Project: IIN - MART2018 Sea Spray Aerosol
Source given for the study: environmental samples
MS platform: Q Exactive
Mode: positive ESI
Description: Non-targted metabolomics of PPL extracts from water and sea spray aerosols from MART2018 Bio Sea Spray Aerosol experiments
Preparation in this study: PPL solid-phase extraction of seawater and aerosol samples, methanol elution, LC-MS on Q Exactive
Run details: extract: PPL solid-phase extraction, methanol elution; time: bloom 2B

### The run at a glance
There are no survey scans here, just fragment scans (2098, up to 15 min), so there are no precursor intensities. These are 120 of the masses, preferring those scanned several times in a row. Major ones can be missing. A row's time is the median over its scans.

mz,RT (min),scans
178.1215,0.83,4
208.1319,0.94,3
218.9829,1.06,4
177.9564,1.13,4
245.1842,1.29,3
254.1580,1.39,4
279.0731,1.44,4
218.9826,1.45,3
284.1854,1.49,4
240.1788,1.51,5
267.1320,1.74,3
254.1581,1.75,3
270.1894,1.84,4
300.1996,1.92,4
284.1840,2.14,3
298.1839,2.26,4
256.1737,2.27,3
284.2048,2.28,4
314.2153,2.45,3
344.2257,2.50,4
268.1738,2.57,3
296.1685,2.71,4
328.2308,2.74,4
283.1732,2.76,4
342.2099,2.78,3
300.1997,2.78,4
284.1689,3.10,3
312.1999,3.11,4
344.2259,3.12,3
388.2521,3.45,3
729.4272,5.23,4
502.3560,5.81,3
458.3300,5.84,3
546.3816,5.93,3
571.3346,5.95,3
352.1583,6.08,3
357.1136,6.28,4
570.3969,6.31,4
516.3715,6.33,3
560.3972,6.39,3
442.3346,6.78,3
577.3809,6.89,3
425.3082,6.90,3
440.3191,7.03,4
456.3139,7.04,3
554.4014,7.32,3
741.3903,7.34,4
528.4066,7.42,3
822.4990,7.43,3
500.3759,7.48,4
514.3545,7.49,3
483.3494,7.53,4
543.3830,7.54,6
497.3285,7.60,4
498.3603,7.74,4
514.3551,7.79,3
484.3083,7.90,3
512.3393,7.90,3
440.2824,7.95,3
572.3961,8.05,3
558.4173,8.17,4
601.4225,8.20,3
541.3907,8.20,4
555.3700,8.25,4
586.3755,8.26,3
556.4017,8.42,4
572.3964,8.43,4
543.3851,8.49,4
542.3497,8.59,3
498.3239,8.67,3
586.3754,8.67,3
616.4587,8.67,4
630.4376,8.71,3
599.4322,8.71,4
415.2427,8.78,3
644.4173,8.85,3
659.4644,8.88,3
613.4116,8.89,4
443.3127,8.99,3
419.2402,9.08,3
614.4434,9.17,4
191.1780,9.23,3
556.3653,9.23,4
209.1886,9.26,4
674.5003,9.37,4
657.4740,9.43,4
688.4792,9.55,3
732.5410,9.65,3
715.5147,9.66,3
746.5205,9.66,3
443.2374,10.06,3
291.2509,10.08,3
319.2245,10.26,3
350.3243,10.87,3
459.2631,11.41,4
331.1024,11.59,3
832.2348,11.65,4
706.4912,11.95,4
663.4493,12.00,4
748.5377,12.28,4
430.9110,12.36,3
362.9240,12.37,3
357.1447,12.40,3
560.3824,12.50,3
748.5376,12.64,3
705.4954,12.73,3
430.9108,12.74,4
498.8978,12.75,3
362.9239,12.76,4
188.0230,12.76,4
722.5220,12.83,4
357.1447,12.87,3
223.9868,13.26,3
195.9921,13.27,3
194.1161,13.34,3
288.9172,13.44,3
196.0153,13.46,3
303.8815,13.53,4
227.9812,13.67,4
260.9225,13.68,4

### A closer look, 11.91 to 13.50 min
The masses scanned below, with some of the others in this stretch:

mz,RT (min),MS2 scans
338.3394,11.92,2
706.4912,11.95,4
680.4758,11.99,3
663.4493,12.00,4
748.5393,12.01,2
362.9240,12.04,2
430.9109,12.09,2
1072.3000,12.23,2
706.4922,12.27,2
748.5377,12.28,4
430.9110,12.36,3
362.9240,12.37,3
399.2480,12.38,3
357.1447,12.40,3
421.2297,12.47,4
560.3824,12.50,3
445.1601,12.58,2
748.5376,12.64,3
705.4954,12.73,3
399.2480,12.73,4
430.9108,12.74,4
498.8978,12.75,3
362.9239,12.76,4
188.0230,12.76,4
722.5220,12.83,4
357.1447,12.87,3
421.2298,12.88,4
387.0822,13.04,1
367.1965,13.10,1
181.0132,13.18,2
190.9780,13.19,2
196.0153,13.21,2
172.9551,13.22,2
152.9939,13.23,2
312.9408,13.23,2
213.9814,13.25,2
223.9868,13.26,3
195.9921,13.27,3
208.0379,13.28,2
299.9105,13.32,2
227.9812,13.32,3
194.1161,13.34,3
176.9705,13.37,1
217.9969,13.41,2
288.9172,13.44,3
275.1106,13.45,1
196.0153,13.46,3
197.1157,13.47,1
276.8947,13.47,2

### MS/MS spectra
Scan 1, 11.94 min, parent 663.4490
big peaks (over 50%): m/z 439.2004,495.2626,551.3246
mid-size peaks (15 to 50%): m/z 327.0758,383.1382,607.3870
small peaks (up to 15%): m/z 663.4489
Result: Neutral formula C42H63O4P ([M+H]+); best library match Tris(2,4-di-tert-butylphenyl)phosphate, SMILES CC(C)(C)c1ccc(OP(=O)(Oc2ccc(C(C)(C)C)cc2C(C)(C)C)Oc2ccc(C(C)(C)C)cc2C(C)(C)C)c(C(C)(C)C)c1. Class: Organic acids and derivatives > Organic phosphoric acids and derivatives.
Peaks: 383.1382 C22H24O4P+ | 439.2004 C26H32O4P+ | 495.2626 C30H40O4P+ | 551.3246 C34H48O4P+ | 607.3870 C38H56O4P+ (loss of C4H8) | 663.4489 C42H64O4P+ precursor

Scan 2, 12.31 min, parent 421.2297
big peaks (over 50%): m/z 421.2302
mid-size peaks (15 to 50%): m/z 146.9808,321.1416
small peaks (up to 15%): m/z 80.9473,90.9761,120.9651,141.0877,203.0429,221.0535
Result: C18H39NaO7P+; most likely C18H39O7P as [M+Na]+. No structure assigned. Likely class: Organic phosphoric acids and derivatives.
Possible structures for C18H39O7P [M+Na]+ (probability): Tri(butoxyethyl)phosphate, CCCCOCCOP(=O)(OCCOCCCC)OCCOCCCC, p=17% | other, p=83%
Peaks: 141.0877 C6H14NaO2+ | 146.9808 C2H5NaO4P+ | 203.0429 C6H13NaO4P+ | 221.0535 C6H15NaO5P+ | 321.1416 C12H27NaO6P+ | 421.2302 C18H39NaO7P+ precursor

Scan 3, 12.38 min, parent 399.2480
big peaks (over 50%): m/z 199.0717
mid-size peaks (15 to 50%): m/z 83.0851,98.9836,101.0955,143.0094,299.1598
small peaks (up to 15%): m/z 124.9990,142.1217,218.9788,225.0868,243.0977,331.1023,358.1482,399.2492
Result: Putatively Tri(butoxyethyl)phosphate (C18H39O7P, [M+H]+): CCCCOCCOP(=O)(OCCOCCCC)OCCOCCCC. (Organic acids and derivatives > Organic phosphoric acids and derivatives).
Peaks: 83.0851 C6H11+ | 98.9836 H4O4P+ | 101.0955 C6H13O+ (piece *CCOCCCC) | 124.9990 C2H6O4P+ | 143.0094 C2H8O5P+ | 199.0717 C6H16O5P+ | 225.0868 C8H18O5P+ | 243.0977 C8H20O6P+ | 299.1598 C12H28O6P+ (piece *OP(=O)(OCCOCCCC)OCCOCCCC) | 399.2492 C18H40O7P+ precursor

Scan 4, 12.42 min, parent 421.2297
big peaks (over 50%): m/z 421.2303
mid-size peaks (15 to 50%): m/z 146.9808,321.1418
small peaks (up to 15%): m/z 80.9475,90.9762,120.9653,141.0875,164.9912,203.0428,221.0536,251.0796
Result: C18H39NaO7P+; most likely C18H39O7P as [M+Na]+. No structure assigned. Likely class: Organic phosphoric acids and derivatives.
Possible structures for C18H39O7P [M+Na]+ (probability): Tri(butoxyethyl)phosphate, CCCCOCCOP(=O)(OCCOCCCC)OCCOCCCC, p=17% | other, p=83%
Peaks: 141.0875 C6H14NaO2+ | 146.9808 C2H5NaO4P+ | 203.0428 C6H13NaO4P+ | 221.0536 C6H15NaO5P+ | 321.1418 C12H27NaO6P+ | 421.2303 C18H39NaO7P+ precursor

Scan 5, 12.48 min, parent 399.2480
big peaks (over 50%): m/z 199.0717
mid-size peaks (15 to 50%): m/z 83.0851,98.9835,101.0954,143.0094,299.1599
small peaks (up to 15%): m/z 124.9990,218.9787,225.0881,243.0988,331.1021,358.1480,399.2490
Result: C18H39O7P, [M+H]+: Tri(butoxyethyl)phosphate or an isomer (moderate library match). C(COCCCC)OP(=O)(OCCOCCCC)OCCOCCCC. Class: Organic phosphoric acids and derivatives.
Peaks: 83.0851 C6H11+ | 98.9835 H4O4P+ | 101.0954 C6H13O+ | 124.9990 C2H6O4P+ | 143.0094 C2H8O5P+ | 199.0717 C6H16O5P+ | 225.0881 C8H18O5P+ | 299.1599 C12H28O6P+ | 399.2490 C18H40O7P+ precursor

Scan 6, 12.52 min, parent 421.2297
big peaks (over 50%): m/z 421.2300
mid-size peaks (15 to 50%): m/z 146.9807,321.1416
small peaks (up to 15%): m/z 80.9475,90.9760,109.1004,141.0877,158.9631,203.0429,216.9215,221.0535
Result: C18H39NaO7P+; most likely C18H39O7P as [M+Na]+. No structure assigned. Likely class: Organic phosphoric acids and derivatives.
Possible structures for C18H39O7P [M+Na]+ (probability): Tri(butoxyethyl)phosphate, CCCCOCCOP(=O)(OCCOCCCC)OCCOCCCC, p=17% | other, p=83%
Peaks: 141.0877 C6H14NaO2+ | 146.9807 C2H5NaO4P+ | 203.0429 C6H13NaO4P+ | 221.0535 C6H15NaO5P+ | 321.1416 C12H27NaO6P+ | 421.2300 C18H39NaO7P+ precursor

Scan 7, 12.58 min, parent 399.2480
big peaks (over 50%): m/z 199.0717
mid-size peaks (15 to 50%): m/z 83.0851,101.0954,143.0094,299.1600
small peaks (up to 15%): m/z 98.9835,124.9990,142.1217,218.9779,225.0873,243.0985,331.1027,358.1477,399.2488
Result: C18H39O7P, [M+H]+: Tri(butoxyethyl)phosphate or an isomer (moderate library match). CCCCOCCOP(=O)(OCCOCCCC)OCCOCCCC. Compound class: Organic acids and derivatives > Organic phosphoric acids and derivatives.
Peaks: 83.0851 C6H11+ | 98.9835 H4O4P+ | 101.0954 C6H13O+ | 124.9990 C2H6O4P+ | 143.0094 C2H8O5P+ | 199.0717 C6H16O5P+ | 225.0873 C8H18O5P+ | 243.0985 C8H20O6P+ | 299.1600 C12H28O6P+ | 399.2488 C18H40O7P+ precursor

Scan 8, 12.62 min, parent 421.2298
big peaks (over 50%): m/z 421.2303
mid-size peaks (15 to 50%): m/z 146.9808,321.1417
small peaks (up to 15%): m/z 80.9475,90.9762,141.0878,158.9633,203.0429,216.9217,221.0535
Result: C18H39NaO7P+; most likely C18H39O7P as [M+Na]+. No structure assigned. Likely class: Organic phosphoric acids and derivatives.
Possible structures for C18H39O7P [M+Na]+ (probability): Tri(butoxyethyl)phosphate, CCCCOCCOP(=O)(OCCOCCCC)OCCOCCCC, p=17% | other, p=83%
Peaks: 141.0878 C6H14NaO2+ | 146.9808 C2H5NaO4P+ | 203.0429 C6H13NaO4P+ | 221.0535 C6H15NaO5P+ | 321.1417 C12H27NaO6P+ | 421.2303 C18H39NaO7P+ precursor

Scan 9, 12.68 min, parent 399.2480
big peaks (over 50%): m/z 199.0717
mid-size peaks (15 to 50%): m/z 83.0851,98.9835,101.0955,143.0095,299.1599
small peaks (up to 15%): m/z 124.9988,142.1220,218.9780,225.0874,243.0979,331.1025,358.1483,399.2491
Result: Level 2: Tri(butoxyethyl)phosphate | C18H39O7P | [M+H]+ | C(C)CCOCCOP(=O)(OCCOCCCC)OCCOCCCC. (Organic acids and derivatives / Organic phosphoric acids and derivatives).
Peaks: 83.0851 C6H11+ | 98.9835 H4O4P+ | 101.0955 C6H13O+ (piece *CCOCCCC) | 124.9988 C2H6O4P+ | 143.0095 C2H8O5P+ | 199.0717 C6H16O5P+ | 225.0874 C8H18O5P+ | 243.0979 C8H20O6P+ | 299.1599 C12H28O6P+ (piece *OP(=O)(OCCOCCCC)OCCOCCCC) | 399.2491 C18H40O7P+ precursor

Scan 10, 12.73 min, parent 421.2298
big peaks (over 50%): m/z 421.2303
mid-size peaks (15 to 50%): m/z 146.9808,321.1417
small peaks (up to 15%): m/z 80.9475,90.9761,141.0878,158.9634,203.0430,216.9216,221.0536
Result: C18H39NaO7P+; most likely C18H39O7P as [M+Na]+. No structure assigned. Likely class: Organic phosphoric acids and derivatives.
Possible structures for C18H39O7P [M+Na]+ (probability): Tri(butoxyethyl)phosphate, CCCCOCCOP(=O)(OCCOCCCC)OCCOCCCC, p=17% | other, p=83%
Peaks: 141.0878 C6H14NaO2+ | 146.9808 C2H5NaO4P+ | 203.0430 C6H13NaO4P+ | 221.0536 C6H15NaO5P+ | 321.1417 C12H27NaO6P+ | 421.2303 C18H39NaO7P+ precursor

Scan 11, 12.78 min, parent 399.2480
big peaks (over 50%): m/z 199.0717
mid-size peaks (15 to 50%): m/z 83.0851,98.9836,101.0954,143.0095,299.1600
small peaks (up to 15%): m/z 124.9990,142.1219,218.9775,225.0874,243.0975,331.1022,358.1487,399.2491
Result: Neutral formula C18H39O7P ([M+H]+); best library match Tri(butoxyethyl)phosphate, SMILES CCCCOCCOP(=O)(OCCOCCCC)OCCOCCCC. Class: Organic phosphoric acids and derivatives.
Peaks: 83.0851 C6H11+ | 98.9836 H4O4P+ | 101.0954 C6H13O+ (piece *CCOCCCC) | 124.9990 C2H6O4P+ | 143.0095 C2H8O5P+ | 199.0717 C6H16O5P+ | 225.0874 C8H18O5P+ | 243.0975 C8H20O6P+ | 299.1600 C12H28O6P+ (piece *OP(=O)(OCCOCCCC)OCCOCCCC) | 399.2491 C18H40O7P+ precursor

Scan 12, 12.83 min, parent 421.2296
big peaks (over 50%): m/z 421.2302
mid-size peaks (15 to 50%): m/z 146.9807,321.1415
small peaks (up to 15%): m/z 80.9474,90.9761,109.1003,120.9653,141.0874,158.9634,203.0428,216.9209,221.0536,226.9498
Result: C18H39NaO7P+; most likely C18H39O7P as [M+Na]+. No structure assigned. Likely class: Organic phosphoric acids and derivatives.
Possible structures for C18H39O7P [M+Na]+ (probability): Tri(butoxyethyl)phosphate, CCCCOCCOP(=O)(OCCOCCCC)OCCOCCCC, p=17% | other, p=83%
Peaks: 141.0874 C6H14NaO2+ | 146.9807 C2H5NaO4P+ | 203.0428 C6H13NaO4P+ | 221.0536 C6H15NaO5P+ | 321.1415 C12H27NaO6P+ | 421.2302 C18H39NaO7P+ precursor

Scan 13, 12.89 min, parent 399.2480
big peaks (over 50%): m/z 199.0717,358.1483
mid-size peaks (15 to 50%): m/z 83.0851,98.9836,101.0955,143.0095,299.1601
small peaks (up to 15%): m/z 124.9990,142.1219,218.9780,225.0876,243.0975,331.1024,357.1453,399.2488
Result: Tri(butoxyethyl)phosphate, CCCCOCCOP(=O)(OCCOCCCC)OCCOCCCC or a close isomer (C18H39O7P, [M+H]+). Likely class: Organic phosphoric acids and derivatives.
Possible structures for C18H39O7P [M+H]+ (probability): Tri(butoxyethyl)phosphate, CCCCOCCOP(=O)(OCCOCCCC)OCCOCCCC, p=46% | other, p=54%
Peaks: 83.0851 C6H11+ | 98.9836 H4O4P+ | 101.0955 C6H13O+ | 124.9990 C2H6O4P+ | 143.0095 C2H8O5P+ | 199.0717 C6H16O5P+ | 299.1601 C12H28O6P+ | 399.2488 C18H40O7P+ precursor

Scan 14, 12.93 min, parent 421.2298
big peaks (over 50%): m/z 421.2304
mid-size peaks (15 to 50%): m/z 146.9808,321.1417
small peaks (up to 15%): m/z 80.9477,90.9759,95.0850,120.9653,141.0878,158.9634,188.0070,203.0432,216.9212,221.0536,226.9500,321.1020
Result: C18H39NaO7P+; most likely C18H39O7P as [M+Na]+. No structure assigned. Likely class: Organic phosphoric acids and derivatives.
Possible structures for C18H39O7P [M+Na]+ (probability): Tri(butoxyethyl)phosphate, CCCCOCCOP(=O)(OCCOCCCC)OCCOCCCC, p=17% | other, p=83%
Peaks: 141.0878 C6H14NaO2+ | 146.9808 C2H5NaO4P+ | 203.0432 C6H13NaO4P+ | 221.0536 C6H15NaO5P+ | 321.1417 C12H27NaO6P+ | 421.2304 C18H39NaO7P+ precursor

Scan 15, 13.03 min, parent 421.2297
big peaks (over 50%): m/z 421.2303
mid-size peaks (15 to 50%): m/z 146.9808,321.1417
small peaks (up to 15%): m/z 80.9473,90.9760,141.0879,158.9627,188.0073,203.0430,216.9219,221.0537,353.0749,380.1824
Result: C18H39NaO7P+; most likely C18H39O7P as [M+Na]+. No structure assigned. Likely class: Organic phosphoric acids and derivatives.
Possible structures for C18H39O7P [M+Na]+ (probability): Tri(butoxyethyl)phosphate, CCCCOCCOP(=O)(OCCOCCCC)OCCOCCCC, p=17% | other, p=83%
Peaks: 141.0879 C6H14NaO2+ | 146.9808 C2H5NaO4P+ | 203.0430 C6H13NaO4P+ | 221.0537 C6H15NaO5P+ | 321.1417 C12H27NaO6P+ | 421.2303 C18H39NaO7P+ precursor

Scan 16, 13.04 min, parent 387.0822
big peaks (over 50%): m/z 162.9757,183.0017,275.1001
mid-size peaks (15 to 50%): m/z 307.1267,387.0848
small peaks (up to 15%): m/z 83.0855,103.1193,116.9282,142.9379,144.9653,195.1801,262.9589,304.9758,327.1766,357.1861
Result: Formula candidates: C11H25NaO9PS+ 0.10. Losses from the precursor: SO3 to 307.1267. Low-mass fragments fit 83.0855 C6H11+.

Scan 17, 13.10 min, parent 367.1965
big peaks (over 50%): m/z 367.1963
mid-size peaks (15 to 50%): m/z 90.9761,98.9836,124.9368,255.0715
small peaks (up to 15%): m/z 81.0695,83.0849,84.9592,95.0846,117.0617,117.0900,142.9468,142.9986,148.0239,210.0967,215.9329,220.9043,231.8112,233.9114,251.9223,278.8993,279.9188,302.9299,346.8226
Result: Low-mass fragments fit 117.0900 C6H13O2+, 95.0846 C7H11+, 83.0849 C6H11+, 81.0695 C6H9+.

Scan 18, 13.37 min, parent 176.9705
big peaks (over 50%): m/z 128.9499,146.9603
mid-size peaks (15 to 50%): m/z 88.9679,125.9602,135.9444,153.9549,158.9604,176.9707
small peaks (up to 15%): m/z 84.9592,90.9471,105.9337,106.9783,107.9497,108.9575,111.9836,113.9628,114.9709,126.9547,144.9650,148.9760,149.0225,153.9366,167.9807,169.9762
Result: Reads as inorganic or metal-containing ion.

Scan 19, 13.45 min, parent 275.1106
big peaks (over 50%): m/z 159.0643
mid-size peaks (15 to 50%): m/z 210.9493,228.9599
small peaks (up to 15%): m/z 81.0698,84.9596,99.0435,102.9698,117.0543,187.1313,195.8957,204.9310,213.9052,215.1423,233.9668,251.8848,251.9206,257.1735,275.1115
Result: Best ion formula, uncertain: C12H19O7+. The call may need more than this one scan.
Peaks: 117.0543 C5H9O3+ | 159.0643 C7H11O4+ | 187.1313 C10H19O3+ (loss of C2O4) | 275.1115 C12H19O7+ precursor

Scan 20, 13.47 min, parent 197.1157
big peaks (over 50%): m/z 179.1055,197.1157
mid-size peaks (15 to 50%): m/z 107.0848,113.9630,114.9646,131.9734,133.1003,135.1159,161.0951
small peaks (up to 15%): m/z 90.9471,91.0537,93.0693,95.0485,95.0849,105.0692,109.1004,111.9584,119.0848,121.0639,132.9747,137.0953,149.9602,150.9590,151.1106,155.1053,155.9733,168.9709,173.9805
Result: Likely Loliolide, CC1(C)CC(O)CC2(C)OC(=O)C=C12 or a close isomer (C11H16O3, [M+H]+). Likely class: Benzofurans.
Possible structures for C11H16O3 [M+H]+ (probability): Loliolide, CC1(C)CC(O)CC2(C)OC(=O)C=C12, p=44% | other, p=56%
Peaks: 91.0537 C7H7+ | 93.0693 C7H9+ | 95.0485 C6H7O+ | 105.0692 C8H9+ (loss of C3H8O3) | 107.0848 C8H11+ (loss of C3H6O3) | 109.1004 C8H13+ (loss of C3H4O3) | 119.0848 C9H11+ (loss of C2H6O3) | 121.0639 C8H9O+ (loss of C3H8O2) | 133.1003 C10H13+ (loss of CH2O2 + H2O) | 135.1159 C10H15+ (loss of CH2O3) | 137.0953 C9H13O+ (loss of C2H4O2) | 151.1106 C10H15O+ (loss of CH2O2) | 155.1053 C9H15O2+ (loss of C2H2O) | 161.0951 C11H13O+ (loss of 2 H2O) | 179.1055 C11H15O2+ (loss of H2O) | 197.1157 C11H17O3+ precursor

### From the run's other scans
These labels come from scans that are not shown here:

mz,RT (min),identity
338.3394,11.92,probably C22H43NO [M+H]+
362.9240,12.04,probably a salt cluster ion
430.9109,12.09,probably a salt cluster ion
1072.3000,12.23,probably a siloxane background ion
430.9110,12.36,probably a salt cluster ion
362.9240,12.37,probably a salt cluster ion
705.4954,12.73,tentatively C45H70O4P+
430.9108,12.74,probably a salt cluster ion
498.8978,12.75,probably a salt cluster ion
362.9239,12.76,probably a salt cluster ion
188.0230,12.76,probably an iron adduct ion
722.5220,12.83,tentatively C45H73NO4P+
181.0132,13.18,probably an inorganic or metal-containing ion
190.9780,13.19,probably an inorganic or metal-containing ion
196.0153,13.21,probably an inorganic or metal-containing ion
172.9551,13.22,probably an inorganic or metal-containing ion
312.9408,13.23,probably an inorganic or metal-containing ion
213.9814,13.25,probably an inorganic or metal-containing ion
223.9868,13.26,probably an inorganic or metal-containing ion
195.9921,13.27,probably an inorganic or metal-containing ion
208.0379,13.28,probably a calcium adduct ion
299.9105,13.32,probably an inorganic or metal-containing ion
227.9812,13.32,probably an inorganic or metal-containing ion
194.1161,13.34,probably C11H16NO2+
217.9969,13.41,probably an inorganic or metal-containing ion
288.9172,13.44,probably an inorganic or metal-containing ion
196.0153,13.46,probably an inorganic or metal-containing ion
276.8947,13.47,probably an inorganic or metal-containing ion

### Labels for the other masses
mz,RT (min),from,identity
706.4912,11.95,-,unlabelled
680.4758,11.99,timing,"probably [M+NH4]+ of the molecule that gives 663.4493 (putatively Tris(2,4-di-tert-butylphenyl)phosphate), usually a lab contaminant"
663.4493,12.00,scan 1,"putatively Tris(2,4-di-tert-butylphenyl)phosphate, C42H63O4P [M+H]+, usually a lab contaminant"
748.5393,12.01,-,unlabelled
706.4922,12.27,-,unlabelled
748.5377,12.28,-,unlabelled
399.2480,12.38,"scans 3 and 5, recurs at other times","putatively Tri(butoxyethyl)phosphate, C18H39O7P [M+H]+, usually a lab contaminant (perhaps background, or a peak's tail)"
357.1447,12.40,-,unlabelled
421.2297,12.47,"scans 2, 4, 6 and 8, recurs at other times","probably C18H39O7P [M+Na]+ (perhaps background, or a peak's tail)"
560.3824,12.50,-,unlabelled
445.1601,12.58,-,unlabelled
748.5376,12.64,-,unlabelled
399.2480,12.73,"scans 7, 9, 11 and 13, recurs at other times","putatively Tri(butoxyethyl)phosphate, C18H39O7P [M+H]+, usually a lab contaminant (perhaps background, or a peak's tail)"
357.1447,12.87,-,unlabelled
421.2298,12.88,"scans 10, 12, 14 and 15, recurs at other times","probably C18H39O7P [M+Na]+ (perhaps background, or a peak's tail)"
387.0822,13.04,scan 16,unlabelled
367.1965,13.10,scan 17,unlabelled
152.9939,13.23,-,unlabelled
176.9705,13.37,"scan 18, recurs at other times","probably an inorganic or metal-containing ion (perhaps background, or a peak's tail)"
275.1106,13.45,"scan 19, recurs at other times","tentatively C12H19O7+ (perhaps background, or a peak's tail)"
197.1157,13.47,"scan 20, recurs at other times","likely Loliolide or an isomer, C11H16O3 [M+H]+ (perhaps background, or a peak's tail)"

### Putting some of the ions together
- At 12.00 min, 2 masses probably come from one molecule, putatively Tris(2,4-di-tert-butylphenyl)phosphate (C42H63O4P), usually a lab contaminant: 663.4493 [M+H]+ and 680.4758 [M+NH4]+.